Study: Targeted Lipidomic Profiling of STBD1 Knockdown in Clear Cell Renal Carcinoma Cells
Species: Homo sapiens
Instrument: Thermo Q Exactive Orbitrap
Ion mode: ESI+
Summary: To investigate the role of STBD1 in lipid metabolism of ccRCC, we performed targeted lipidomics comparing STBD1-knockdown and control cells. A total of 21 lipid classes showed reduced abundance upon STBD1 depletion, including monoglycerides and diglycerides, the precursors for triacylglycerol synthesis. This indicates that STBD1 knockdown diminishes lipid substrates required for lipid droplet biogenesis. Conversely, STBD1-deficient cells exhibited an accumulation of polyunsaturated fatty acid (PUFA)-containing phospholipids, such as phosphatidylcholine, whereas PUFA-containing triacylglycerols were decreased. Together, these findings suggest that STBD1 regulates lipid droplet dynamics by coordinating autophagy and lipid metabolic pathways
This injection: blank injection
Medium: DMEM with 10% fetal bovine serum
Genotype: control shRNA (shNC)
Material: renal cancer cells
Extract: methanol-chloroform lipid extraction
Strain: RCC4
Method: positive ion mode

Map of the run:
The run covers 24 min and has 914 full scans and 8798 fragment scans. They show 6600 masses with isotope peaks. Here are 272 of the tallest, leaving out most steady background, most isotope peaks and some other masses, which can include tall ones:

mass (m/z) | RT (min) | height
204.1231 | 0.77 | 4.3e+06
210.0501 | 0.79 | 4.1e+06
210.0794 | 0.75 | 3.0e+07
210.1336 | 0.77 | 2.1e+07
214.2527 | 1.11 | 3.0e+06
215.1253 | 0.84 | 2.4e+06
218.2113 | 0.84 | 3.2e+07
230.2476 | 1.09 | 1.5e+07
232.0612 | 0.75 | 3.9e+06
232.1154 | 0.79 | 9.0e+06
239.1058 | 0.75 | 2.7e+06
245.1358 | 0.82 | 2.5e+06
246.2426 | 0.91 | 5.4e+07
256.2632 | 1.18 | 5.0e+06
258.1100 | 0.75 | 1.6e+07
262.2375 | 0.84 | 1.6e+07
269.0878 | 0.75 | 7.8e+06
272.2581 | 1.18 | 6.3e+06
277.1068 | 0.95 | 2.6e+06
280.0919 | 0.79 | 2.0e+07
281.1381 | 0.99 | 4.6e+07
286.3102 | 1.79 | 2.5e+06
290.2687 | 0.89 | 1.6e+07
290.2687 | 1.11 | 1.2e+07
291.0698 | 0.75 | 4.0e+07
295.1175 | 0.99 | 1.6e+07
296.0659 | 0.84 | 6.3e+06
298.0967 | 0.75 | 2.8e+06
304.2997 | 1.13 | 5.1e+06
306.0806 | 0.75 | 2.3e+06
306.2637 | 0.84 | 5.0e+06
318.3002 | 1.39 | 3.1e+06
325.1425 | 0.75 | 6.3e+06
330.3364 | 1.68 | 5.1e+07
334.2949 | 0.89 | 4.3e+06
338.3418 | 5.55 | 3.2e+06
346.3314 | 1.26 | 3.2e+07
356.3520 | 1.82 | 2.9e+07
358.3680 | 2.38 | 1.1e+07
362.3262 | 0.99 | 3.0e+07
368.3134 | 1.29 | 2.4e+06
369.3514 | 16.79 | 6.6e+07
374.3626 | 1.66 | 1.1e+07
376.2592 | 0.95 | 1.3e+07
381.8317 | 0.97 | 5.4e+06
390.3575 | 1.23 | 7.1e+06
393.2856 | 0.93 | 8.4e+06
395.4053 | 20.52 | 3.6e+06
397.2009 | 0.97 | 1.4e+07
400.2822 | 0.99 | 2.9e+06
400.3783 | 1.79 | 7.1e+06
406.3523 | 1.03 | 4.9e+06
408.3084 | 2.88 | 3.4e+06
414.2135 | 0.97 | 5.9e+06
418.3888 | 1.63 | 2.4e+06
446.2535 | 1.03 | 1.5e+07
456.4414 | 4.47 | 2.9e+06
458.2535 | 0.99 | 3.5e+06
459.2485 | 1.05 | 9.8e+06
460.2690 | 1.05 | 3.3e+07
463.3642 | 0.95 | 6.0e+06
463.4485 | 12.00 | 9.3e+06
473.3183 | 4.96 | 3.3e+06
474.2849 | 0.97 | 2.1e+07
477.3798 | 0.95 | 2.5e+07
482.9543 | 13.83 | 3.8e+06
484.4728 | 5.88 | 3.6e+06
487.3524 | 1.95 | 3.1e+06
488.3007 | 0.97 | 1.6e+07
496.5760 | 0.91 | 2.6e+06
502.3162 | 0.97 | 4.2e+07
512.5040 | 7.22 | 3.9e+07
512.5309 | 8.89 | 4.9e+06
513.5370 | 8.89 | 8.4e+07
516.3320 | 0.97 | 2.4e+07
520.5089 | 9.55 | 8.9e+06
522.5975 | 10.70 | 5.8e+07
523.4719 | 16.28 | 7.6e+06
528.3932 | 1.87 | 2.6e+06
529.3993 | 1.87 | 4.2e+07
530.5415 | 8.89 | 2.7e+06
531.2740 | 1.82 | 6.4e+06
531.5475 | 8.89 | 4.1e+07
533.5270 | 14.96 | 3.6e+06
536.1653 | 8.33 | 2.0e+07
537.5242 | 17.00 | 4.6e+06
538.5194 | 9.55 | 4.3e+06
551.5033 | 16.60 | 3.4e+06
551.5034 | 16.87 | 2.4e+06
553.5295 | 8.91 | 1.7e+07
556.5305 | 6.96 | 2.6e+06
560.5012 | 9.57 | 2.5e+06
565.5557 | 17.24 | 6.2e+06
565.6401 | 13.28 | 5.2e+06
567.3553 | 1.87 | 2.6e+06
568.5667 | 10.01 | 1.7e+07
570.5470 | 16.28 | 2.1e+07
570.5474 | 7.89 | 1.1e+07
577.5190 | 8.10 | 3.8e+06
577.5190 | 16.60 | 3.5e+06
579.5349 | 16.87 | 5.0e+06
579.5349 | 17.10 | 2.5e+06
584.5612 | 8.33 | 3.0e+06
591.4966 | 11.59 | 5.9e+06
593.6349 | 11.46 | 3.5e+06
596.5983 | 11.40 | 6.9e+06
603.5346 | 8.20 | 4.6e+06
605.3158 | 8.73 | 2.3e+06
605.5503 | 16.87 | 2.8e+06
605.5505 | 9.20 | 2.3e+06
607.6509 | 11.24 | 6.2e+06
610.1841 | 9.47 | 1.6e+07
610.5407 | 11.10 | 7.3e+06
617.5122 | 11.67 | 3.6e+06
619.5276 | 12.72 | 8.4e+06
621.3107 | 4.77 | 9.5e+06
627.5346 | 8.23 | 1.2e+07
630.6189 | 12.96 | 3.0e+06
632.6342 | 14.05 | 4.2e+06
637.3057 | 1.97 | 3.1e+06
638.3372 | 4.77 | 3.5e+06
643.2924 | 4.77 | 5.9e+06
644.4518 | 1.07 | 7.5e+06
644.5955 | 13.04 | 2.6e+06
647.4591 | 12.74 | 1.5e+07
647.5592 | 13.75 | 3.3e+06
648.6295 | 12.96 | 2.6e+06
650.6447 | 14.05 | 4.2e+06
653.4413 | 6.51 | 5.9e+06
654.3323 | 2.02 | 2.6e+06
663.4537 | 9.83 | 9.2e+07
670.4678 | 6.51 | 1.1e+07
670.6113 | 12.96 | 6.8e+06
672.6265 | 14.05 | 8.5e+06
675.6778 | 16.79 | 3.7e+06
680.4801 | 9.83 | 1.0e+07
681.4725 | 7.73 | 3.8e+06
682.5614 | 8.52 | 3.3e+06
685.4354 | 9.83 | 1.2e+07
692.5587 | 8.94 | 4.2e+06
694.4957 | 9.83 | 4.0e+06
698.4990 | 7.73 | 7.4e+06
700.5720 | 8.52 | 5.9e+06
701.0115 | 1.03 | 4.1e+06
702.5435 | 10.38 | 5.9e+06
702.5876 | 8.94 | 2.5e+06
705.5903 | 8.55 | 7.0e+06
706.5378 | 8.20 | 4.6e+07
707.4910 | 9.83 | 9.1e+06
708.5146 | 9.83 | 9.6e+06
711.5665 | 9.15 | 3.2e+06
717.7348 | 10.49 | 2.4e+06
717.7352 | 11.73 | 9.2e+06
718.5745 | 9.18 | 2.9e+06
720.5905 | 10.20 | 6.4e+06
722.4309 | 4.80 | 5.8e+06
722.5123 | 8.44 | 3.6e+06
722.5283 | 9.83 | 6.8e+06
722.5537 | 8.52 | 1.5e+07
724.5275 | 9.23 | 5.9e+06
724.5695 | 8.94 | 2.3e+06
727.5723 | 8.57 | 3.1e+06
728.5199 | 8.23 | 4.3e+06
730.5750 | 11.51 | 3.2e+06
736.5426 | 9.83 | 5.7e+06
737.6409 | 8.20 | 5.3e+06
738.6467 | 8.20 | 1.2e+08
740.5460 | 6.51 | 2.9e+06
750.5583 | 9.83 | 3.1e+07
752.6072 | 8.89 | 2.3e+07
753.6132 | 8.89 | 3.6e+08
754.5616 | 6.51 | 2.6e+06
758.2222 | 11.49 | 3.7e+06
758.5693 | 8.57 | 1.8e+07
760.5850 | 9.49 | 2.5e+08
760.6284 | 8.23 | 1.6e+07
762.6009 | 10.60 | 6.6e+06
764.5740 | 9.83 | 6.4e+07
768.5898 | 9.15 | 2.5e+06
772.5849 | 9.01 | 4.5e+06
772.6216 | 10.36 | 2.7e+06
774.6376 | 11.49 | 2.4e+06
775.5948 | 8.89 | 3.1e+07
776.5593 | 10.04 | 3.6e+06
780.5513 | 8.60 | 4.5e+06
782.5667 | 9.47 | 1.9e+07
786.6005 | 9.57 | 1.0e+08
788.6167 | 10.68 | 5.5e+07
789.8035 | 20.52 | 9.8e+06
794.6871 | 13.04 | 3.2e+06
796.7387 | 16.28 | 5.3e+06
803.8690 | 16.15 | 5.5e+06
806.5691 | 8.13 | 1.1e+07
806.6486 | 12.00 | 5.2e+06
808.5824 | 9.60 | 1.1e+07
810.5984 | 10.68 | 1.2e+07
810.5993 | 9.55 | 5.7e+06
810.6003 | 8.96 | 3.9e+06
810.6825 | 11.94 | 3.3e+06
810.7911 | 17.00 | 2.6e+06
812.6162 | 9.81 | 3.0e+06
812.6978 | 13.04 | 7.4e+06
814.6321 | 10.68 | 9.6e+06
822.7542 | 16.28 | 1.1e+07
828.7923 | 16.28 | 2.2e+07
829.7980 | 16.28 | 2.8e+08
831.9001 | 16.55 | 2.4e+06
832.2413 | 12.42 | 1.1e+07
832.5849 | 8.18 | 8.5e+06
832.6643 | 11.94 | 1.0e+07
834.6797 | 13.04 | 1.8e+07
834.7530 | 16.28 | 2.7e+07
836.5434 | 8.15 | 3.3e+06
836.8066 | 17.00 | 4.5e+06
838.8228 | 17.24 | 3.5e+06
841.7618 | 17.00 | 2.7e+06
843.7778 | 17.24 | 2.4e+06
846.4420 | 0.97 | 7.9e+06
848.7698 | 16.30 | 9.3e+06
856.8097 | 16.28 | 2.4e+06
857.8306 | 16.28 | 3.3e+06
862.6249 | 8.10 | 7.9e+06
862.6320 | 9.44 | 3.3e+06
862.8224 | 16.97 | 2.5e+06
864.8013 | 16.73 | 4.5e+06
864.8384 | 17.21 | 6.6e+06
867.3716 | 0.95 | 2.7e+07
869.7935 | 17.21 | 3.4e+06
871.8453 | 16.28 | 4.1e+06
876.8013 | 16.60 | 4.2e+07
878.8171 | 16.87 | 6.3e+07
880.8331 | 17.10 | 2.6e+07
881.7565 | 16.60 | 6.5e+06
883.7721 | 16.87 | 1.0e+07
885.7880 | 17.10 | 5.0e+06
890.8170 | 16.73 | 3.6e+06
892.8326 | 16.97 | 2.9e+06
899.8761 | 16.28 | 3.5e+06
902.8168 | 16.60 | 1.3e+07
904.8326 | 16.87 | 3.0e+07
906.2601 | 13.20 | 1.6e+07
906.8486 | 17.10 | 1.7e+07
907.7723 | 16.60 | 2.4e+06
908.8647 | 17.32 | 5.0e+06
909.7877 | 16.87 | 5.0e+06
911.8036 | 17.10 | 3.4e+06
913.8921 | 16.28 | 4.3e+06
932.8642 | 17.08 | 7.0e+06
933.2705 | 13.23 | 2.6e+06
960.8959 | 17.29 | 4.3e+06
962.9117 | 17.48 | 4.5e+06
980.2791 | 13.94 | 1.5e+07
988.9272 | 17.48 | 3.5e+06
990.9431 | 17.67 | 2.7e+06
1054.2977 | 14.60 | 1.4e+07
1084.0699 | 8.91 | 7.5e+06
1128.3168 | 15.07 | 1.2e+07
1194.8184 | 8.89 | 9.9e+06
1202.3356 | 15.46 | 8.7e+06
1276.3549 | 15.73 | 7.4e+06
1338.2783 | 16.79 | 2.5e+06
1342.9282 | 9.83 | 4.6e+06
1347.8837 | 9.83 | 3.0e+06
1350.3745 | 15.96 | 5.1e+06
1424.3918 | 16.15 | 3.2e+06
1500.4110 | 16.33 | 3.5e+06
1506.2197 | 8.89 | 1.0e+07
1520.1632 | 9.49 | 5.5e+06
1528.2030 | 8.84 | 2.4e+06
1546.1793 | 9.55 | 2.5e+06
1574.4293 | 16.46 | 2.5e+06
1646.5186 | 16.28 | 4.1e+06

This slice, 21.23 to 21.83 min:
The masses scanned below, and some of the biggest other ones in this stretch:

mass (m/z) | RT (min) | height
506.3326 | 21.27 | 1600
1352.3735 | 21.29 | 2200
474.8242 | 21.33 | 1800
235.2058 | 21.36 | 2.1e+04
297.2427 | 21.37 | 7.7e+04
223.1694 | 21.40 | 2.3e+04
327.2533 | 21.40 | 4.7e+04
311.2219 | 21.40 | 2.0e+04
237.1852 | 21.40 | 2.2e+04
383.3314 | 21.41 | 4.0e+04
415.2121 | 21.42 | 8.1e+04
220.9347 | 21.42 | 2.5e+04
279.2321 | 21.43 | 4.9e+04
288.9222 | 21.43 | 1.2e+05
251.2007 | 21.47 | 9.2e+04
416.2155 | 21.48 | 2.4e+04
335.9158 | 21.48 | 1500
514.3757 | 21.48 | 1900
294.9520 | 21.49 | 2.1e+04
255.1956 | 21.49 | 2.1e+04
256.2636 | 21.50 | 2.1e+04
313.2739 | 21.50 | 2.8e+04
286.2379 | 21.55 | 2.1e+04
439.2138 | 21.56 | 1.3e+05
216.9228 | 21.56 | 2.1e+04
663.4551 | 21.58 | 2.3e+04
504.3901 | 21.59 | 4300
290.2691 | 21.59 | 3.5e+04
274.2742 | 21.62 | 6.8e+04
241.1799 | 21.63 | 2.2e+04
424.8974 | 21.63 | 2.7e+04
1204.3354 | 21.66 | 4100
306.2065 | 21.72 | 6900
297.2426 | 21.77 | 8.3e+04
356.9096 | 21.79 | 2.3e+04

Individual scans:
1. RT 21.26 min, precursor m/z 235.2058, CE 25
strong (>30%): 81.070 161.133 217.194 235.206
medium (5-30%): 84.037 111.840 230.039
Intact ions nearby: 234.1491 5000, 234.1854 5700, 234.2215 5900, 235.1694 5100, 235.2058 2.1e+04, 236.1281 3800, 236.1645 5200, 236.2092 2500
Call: Composition C16H27O+; not identified further. A better scan would help confirm this.

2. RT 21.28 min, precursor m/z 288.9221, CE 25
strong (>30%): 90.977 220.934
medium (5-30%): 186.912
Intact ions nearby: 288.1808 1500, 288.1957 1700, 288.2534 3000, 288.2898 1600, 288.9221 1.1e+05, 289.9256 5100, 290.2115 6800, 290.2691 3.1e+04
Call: Reads as inorganic or metal-containing ion. A better scan would help confirm this. Confidence 0.78.

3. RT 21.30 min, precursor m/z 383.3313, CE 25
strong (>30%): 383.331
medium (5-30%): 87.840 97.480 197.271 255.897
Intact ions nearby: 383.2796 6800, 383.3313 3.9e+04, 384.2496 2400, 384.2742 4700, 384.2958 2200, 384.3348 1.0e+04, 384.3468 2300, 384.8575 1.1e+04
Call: Best ion formula, uncertain: C27H43O+. A better scan would help confirm this.

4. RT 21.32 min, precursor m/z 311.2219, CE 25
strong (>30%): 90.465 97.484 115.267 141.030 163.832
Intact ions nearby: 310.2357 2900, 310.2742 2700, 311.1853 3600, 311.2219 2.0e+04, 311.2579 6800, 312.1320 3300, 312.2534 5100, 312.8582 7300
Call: Best ion formula, uncertain: C18H31O4+. A better scan would help confirm this. Much of the strong signal is not assigned to this ion.

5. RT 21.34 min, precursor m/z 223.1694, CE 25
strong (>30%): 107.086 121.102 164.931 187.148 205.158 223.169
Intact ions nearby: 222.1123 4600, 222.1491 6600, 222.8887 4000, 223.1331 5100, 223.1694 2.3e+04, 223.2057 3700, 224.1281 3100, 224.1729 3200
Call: Best ion formula, uncertain: C14H23O2+. Confidence 0.68.
Annotated peaks:
107.086 C8H11+
121.102 C9H13+
187.148 C14H19+ loss of 2 H2O
223.169 C14H23O2+ (precursor)

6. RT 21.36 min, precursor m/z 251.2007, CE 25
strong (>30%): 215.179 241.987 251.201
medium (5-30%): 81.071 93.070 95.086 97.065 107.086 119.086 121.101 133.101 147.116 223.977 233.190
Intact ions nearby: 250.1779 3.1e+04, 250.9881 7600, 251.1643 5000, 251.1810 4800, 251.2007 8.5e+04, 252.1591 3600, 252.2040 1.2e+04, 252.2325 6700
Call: Composition C16H27O2+; not identified further. Confidence 0.91.
Annotated peaks:
81.071 C6H9+
93.070 C7H9+
95.086 C7H11+
97.065 C6H9O+
107.086 C8H11+
119.086 C9H11+
121.101 C9H13+
133.101 C10H13+
215.179 C16H23+ loss of 2 H2O
233.190 C16H25O+ loss of H2O
251.201 C16H27O2+ (precursor)

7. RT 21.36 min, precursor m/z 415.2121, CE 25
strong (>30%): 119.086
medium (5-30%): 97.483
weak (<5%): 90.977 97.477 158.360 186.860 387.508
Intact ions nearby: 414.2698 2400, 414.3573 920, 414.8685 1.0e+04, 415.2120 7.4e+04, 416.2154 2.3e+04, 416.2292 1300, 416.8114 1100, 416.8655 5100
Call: Best ion formula, uncertain: C24H31O6+. Confidence 0.52.
Annotated peaks:
119.086 C9H11+

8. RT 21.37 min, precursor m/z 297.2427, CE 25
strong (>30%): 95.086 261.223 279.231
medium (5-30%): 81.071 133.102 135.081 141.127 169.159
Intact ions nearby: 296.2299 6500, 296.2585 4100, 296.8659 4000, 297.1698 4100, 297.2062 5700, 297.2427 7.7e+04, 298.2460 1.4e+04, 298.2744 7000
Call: Composition C18H33O3+; not identified further. Confidence 1.00.
Annotated peaks:
81.071 C6H9+
95.086 C7H11+
133.102 C10H13+
135.081 C9H11O+
141.127 C9H17O+
169.159 C11H21O+
261.223 C18H29O+ loss of 2 H2O

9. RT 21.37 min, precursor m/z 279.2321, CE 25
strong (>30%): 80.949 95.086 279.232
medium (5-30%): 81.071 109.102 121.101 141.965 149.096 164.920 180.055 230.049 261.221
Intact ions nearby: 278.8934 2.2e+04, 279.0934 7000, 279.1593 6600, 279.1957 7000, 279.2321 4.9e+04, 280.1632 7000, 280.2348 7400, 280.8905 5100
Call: Composition C18H31O2+; not identified further. The spectrum may be mixed.

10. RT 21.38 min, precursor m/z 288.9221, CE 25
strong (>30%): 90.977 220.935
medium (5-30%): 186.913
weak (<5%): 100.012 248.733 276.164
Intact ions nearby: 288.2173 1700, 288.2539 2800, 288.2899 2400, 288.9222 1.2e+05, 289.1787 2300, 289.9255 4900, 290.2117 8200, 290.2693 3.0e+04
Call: Reads as inorganic or metal-containing ion. Confidence 0.80.

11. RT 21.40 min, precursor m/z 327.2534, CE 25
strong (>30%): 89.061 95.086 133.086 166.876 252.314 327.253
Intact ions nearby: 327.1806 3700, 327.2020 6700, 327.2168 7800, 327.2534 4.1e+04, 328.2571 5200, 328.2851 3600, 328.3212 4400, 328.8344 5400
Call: Best ion formula, uncertain: C19H35O4+. Confidence 0.52.
Annotated peaks:
95.086 C7H11+
327.253 C19H35O4+ (precursor)
Candidates for C19H36O5 [M+H-H2O]+, with the chance of each:
bempedoic acid, CC(C)(CCCCCC(O)CCCCCC(C)(C)C(=O)O)C(=O)O, p=0.14
something else, p=0.86

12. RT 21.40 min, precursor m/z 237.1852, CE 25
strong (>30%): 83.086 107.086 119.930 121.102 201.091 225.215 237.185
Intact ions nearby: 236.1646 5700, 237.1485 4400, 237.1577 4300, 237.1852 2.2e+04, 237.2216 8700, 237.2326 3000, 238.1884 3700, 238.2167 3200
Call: Composition C15H25O2+; not identified further. Confidence 0.97.
Annotated peaks:
83.086 C6H11+
107.086 C8H11+
121.102 C9H13+
237.185 C15H25O2+ (precursor)
Candidates for C15H24O2 [M+H]+, with the chance of each:
CC1=CCCC2(C)C(OC=O)C(C)CCC12C, p=0.11
alpha-Santaldiol, CC1(CCC=C(CO)CO)C2CC3C(C2)C31C, p=0.08
C=C(C)C(CCC1(C)C2CC3C(C2)C31C)OO, p=0.06
Dihydro-alpha-santalic acid, CC(CCCC1(C)C2CC3C(C2)C31C)C(=O)O, p=0.03
something else, p=0.72

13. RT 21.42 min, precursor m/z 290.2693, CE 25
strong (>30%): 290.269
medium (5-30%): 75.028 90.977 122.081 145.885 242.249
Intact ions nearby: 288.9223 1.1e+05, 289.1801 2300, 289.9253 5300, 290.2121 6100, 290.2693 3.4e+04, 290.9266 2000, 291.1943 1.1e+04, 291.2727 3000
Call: Best ion formula, uncertain: C16H36NO3+. Confidence 0.72.
Annotated peaks:
122.081 C4H12NO3+
242.249 C15H32NO+ loss of CH4O2
290.269 C16H36NO3+ (precursor)
Candidates for C16H36NO3 [M]+, with the chance of each:
dodecyl-hydroxy-bis(2-hydroxyethyl)azanium, CCCCCCCCCCCC[N+](O)(CCO)CCO, p=0.16
CCCCCCCCCCCC[N+](CO)(CO)CCO (in silico), p=0.08
something else, p=0.76

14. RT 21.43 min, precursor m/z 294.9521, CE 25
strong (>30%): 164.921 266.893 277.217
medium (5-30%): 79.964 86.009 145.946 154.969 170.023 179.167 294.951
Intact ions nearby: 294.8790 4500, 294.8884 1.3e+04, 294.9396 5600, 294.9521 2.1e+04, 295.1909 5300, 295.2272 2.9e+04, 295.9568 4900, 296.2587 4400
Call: Reads as inorganic or metal-containing ion. A better scan would help confirm this. Confidence 0.78. The spectrum may be mixed.

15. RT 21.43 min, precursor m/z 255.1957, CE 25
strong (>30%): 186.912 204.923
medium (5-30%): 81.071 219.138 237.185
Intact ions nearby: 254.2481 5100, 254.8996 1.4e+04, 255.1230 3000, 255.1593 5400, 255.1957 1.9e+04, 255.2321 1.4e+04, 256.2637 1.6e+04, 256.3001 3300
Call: Best ion formula, uncertain: C15H27O3+. Another ion of the same compound would help confirm this. Much of the strong signal is not assigned to this ion. The spectrum may be mixed.

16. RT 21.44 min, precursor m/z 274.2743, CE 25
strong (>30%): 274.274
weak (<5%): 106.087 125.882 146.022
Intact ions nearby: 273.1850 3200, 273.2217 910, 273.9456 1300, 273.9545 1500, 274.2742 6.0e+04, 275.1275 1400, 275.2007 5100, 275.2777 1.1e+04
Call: Composition C16H36NO2+; not identified further.

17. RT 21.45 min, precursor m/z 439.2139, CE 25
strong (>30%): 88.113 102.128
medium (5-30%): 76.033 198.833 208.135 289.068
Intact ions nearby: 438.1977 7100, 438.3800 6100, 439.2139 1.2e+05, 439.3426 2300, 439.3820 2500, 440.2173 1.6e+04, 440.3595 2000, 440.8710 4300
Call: Fragments with one fitting formula: 102.128 C6H16N+, 88.113 C5H14N+.

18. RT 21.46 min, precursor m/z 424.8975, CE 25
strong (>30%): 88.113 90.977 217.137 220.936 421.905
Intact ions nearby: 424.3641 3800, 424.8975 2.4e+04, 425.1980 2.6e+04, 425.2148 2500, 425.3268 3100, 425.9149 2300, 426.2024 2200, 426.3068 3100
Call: Reads as inorganic or metal-containing ion. Confidence 0.65. The spectrum may be mixed.

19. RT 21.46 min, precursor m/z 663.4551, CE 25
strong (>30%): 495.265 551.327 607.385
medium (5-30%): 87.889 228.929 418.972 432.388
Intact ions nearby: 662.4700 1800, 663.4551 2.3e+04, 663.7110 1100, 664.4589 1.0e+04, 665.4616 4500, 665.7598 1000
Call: Composition C42H64O4P+; not identified further. A better scan would help confirm this.

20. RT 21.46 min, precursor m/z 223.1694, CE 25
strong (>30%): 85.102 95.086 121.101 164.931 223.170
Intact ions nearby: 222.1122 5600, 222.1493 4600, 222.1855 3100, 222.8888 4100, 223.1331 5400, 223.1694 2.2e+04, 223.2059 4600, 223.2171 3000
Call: Best ion formula, uncertain: C14H23O2+. Confidence 0.73. The spectrum may be mixed.
Annotated peaks:
85.102 C6H13+
95.086 C7H11+
121.101 C9H13+
223.170 C14H23O2+ (precursor)

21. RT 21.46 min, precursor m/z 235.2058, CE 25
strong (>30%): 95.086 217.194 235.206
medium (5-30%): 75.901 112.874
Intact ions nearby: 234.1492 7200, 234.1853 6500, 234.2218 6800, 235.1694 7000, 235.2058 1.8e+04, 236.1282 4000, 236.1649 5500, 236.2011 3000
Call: Composition C16H27O+; not identified further. A better scan would help confirm this.

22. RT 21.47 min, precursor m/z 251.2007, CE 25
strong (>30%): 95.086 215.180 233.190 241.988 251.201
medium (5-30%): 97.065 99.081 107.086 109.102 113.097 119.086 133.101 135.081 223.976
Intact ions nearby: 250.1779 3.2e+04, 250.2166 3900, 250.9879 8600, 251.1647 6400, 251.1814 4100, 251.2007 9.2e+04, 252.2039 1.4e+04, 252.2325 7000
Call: Composition C16H27O2+; not identified further. Confidence 0.91.
Annotated peaks:
95.086 C7H11+
97.065 C6H9O+
99.081 C6H11O+
107.086 C8H11+
109.102 C8H13+
113.097 C7H13O+
119.086 C9H11+
133.101 C10H13+
135.081 C9H11O+
215.180 C16H23+ loss of 2 H2O
233.190 C16H25O+ loss of H2O
251.201 C16H27O2+ (precursor)

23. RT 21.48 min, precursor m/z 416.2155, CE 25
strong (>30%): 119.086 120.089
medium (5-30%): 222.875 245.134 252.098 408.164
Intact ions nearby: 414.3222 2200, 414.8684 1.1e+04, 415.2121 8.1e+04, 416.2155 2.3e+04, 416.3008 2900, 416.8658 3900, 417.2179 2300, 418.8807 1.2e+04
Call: Best ion formula, uncertain: C24H31O6+. What was isolated is the M+1 isotope of that ion.

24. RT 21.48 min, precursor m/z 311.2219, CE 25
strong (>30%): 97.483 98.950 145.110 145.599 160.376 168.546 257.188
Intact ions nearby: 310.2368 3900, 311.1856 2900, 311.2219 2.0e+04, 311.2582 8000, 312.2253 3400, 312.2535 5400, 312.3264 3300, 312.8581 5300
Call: Best ion formula, uncertain: C18H31O4+. A better scan would help confirm this. Much of the strong signal is not assigned to this ion.

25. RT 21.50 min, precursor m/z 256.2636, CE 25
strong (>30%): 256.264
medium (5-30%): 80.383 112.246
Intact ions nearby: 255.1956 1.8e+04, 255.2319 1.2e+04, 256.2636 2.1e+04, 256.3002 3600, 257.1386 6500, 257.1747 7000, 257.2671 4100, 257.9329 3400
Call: Best ion formula, uncertain: C16H34NO+. Another ion of the same compound would help confirm this.

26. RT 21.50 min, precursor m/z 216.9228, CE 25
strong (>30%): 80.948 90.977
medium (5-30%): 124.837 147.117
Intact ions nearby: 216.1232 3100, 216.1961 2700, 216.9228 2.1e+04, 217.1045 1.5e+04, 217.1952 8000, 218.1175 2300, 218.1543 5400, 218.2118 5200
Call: Reads as inorganic or metal-containing ion. Confidence 0.65. The spectrum may be mixed.

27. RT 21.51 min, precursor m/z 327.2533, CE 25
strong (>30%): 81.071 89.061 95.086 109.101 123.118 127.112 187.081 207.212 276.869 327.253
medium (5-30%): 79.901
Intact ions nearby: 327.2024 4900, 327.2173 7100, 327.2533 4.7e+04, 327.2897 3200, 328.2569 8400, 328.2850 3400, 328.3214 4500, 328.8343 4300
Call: Best ion formula, uncertain: C19H35O4+. Confidence 0.71.
Annotated peaks:
81.071 C6H9+
95.086 C7H11+
109.101 C8H13+
123.118 C9H15+
127.112 C8H15O+
207.212 C15H27+
327.253 C19H35O4+ (precursor)

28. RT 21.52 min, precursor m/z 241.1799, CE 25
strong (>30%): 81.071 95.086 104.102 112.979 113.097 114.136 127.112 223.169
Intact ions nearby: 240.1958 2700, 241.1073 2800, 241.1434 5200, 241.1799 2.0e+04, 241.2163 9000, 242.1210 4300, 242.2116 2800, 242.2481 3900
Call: Best ion formula, uncertain: C14H25O3+. Confidence 0.81. The spectrum may be mixed.
Annotated peaks:
81.071 C6H9+
95.086 C7H11+
113.097 C7H13O+
127.112 C8H15O+
Candidates for C14H24O3 [M+H]+, with the chance of each:
8,16,17-trioxadispiro[6.1.69.27]heptadecane, C1CCCC2(CC1)OOC1(CCCCCC1)O2, p=0.13
CCC12COC(C3CCCCC3)(OC1)OC2C, p=0.05
something else, p=0.82

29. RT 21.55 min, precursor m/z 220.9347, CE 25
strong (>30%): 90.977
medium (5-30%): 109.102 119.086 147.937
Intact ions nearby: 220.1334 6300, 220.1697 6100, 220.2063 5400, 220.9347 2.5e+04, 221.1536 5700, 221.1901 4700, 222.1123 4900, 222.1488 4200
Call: Reads as inorganic or metal-containing ion. Confidence 0.65.

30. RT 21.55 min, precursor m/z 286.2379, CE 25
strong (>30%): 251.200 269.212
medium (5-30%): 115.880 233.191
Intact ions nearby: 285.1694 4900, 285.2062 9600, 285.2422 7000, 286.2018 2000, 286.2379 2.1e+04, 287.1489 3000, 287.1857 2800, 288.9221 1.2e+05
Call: Composition C16H32NO3+; not identified further. A better scan would help confirm this.

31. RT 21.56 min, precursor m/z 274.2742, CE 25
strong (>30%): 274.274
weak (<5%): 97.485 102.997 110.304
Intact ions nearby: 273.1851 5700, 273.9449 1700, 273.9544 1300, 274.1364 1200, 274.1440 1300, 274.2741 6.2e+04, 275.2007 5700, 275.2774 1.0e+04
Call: Best ion formula, uncertain: C16H36NO2+. A better scan would help confirm this.

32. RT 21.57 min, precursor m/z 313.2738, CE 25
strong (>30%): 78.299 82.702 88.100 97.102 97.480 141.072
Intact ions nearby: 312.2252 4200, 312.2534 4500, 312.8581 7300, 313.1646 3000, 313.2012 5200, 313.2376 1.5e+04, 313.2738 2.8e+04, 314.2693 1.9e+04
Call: Best ion formula, uncertain: C19H37O3+. A better scan would help confirm this. Much of the strong signal is not assigned to this ion. The spectrum may be mixed.

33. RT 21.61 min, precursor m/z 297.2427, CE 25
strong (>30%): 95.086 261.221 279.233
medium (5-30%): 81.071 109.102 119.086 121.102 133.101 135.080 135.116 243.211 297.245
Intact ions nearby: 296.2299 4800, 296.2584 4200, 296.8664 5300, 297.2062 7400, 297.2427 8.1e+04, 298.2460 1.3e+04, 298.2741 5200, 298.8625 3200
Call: Composition C18H33O3+; not identified further. Confidence 1.00.
Annotated peaks:
81.071 C6H9+
95.086 C7H11+
109.102 C8H13+
119.086 C9H11+
121.102 C9H13+
133.101 C10H13+
135.080 C9H11O+
135.116 C10H15+
243.211 C18H27+ loss of 3 H2O
279.233 C18H31O2+ loss of H2O
297.245 C18H33O3+ (precursor)

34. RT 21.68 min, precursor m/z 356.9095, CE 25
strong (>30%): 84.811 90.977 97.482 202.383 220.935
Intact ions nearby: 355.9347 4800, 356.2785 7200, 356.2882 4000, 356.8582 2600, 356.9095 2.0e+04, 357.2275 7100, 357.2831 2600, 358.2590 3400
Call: Reads as inorganic or metal-containing ion. Confidence 0.80.

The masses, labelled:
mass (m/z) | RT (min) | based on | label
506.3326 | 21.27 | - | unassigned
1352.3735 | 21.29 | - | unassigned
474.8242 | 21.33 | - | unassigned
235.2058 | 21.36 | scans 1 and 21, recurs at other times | probably C16H27O+ (perhaps background, or a peak's tail)
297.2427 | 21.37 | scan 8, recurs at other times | C18H33O3+ (perhaps background, or a peak's tail)
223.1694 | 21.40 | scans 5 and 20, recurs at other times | tentatively C14H23O2+ (perhaps background, or a peak's tail)
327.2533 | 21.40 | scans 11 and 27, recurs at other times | tentatively C19H35O4+ (perhaps background, or a peak's tail)
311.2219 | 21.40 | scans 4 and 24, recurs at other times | tentatively C18H31O4+ (the spectrum may be mixed) (perhaps background, or a peak's tail)
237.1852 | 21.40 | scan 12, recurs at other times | C15H25O2+ (perhaps background, or a peak's tail)
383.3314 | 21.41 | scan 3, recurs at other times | tentatively C27H43O+ (perhaps background, or a peak's tail)
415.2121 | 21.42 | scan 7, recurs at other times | tentatively C24H31O6+ (perhaps background, or a peak's tail)
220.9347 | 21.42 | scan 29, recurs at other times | probably an inorganic or metal-containing ion (perhaps background, or a peak's tail)
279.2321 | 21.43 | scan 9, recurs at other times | probably C18H31O2+ (the spectrum may be mixed) (perhaps background, or a peak's tail)
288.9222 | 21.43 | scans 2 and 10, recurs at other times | probably an inorganic or metal-containing ion (perhaps background, or a peak's tail)
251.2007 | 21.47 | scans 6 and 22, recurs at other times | C16H27O2+ (perhaps background, or a peak's tail)
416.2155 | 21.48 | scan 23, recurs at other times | perhaps an isotope peak of C24H31O6+ (perhaps background, or a peak's tail)
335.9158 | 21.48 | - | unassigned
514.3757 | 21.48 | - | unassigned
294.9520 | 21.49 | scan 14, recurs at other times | probably an inorganic or metal-containing ion (perhaps background, or a peak's tail)
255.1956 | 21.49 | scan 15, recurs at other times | tentatively C15H27O3+ (the spectrum may be mixed) (perhaps background, or a peak's tail)
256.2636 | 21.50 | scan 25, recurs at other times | tentatively C16H34NO+ (perhaps background, or a peak's tail)
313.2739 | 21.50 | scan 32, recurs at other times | tentatively C19H37O3+ (the spectrum may be mixed) (perhaps background, or a peak's tail)
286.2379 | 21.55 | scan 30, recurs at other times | probably C16H32NO3+ (perhaps background, or a peak's tail)
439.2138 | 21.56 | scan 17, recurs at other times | unassigned (perhaps background, or a peak's tail)
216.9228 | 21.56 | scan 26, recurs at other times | probably an inorganic or metal-containing ion (perhaps background, or a peak's tail)
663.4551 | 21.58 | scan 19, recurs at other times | probably C42H64O4P+ (perhaps background, or a peak's tail)
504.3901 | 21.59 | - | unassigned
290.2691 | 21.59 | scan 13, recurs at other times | tentatively C16H36NO3+ (perhaps background, or a peak's tail)
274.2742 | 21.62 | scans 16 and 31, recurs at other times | probably C16H36NO2+ (perhaps background, or a peak's tail)
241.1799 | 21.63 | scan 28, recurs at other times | tentatively C14H25O3+ (the spectrum may be mixed) (perhaps background, or a peak's tail)
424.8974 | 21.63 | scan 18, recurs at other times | probably an inorganic or metal-containing ion (perhaps background, or a peak's tail)
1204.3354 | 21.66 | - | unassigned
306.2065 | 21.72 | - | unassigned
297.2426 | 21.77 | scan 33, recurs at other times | C18H33O3+ (perhaps background, or a peak's tail)
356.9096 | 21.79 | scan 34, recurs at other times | probably an inorganic or metal-containing ion (perhaps background, or a peak's tail)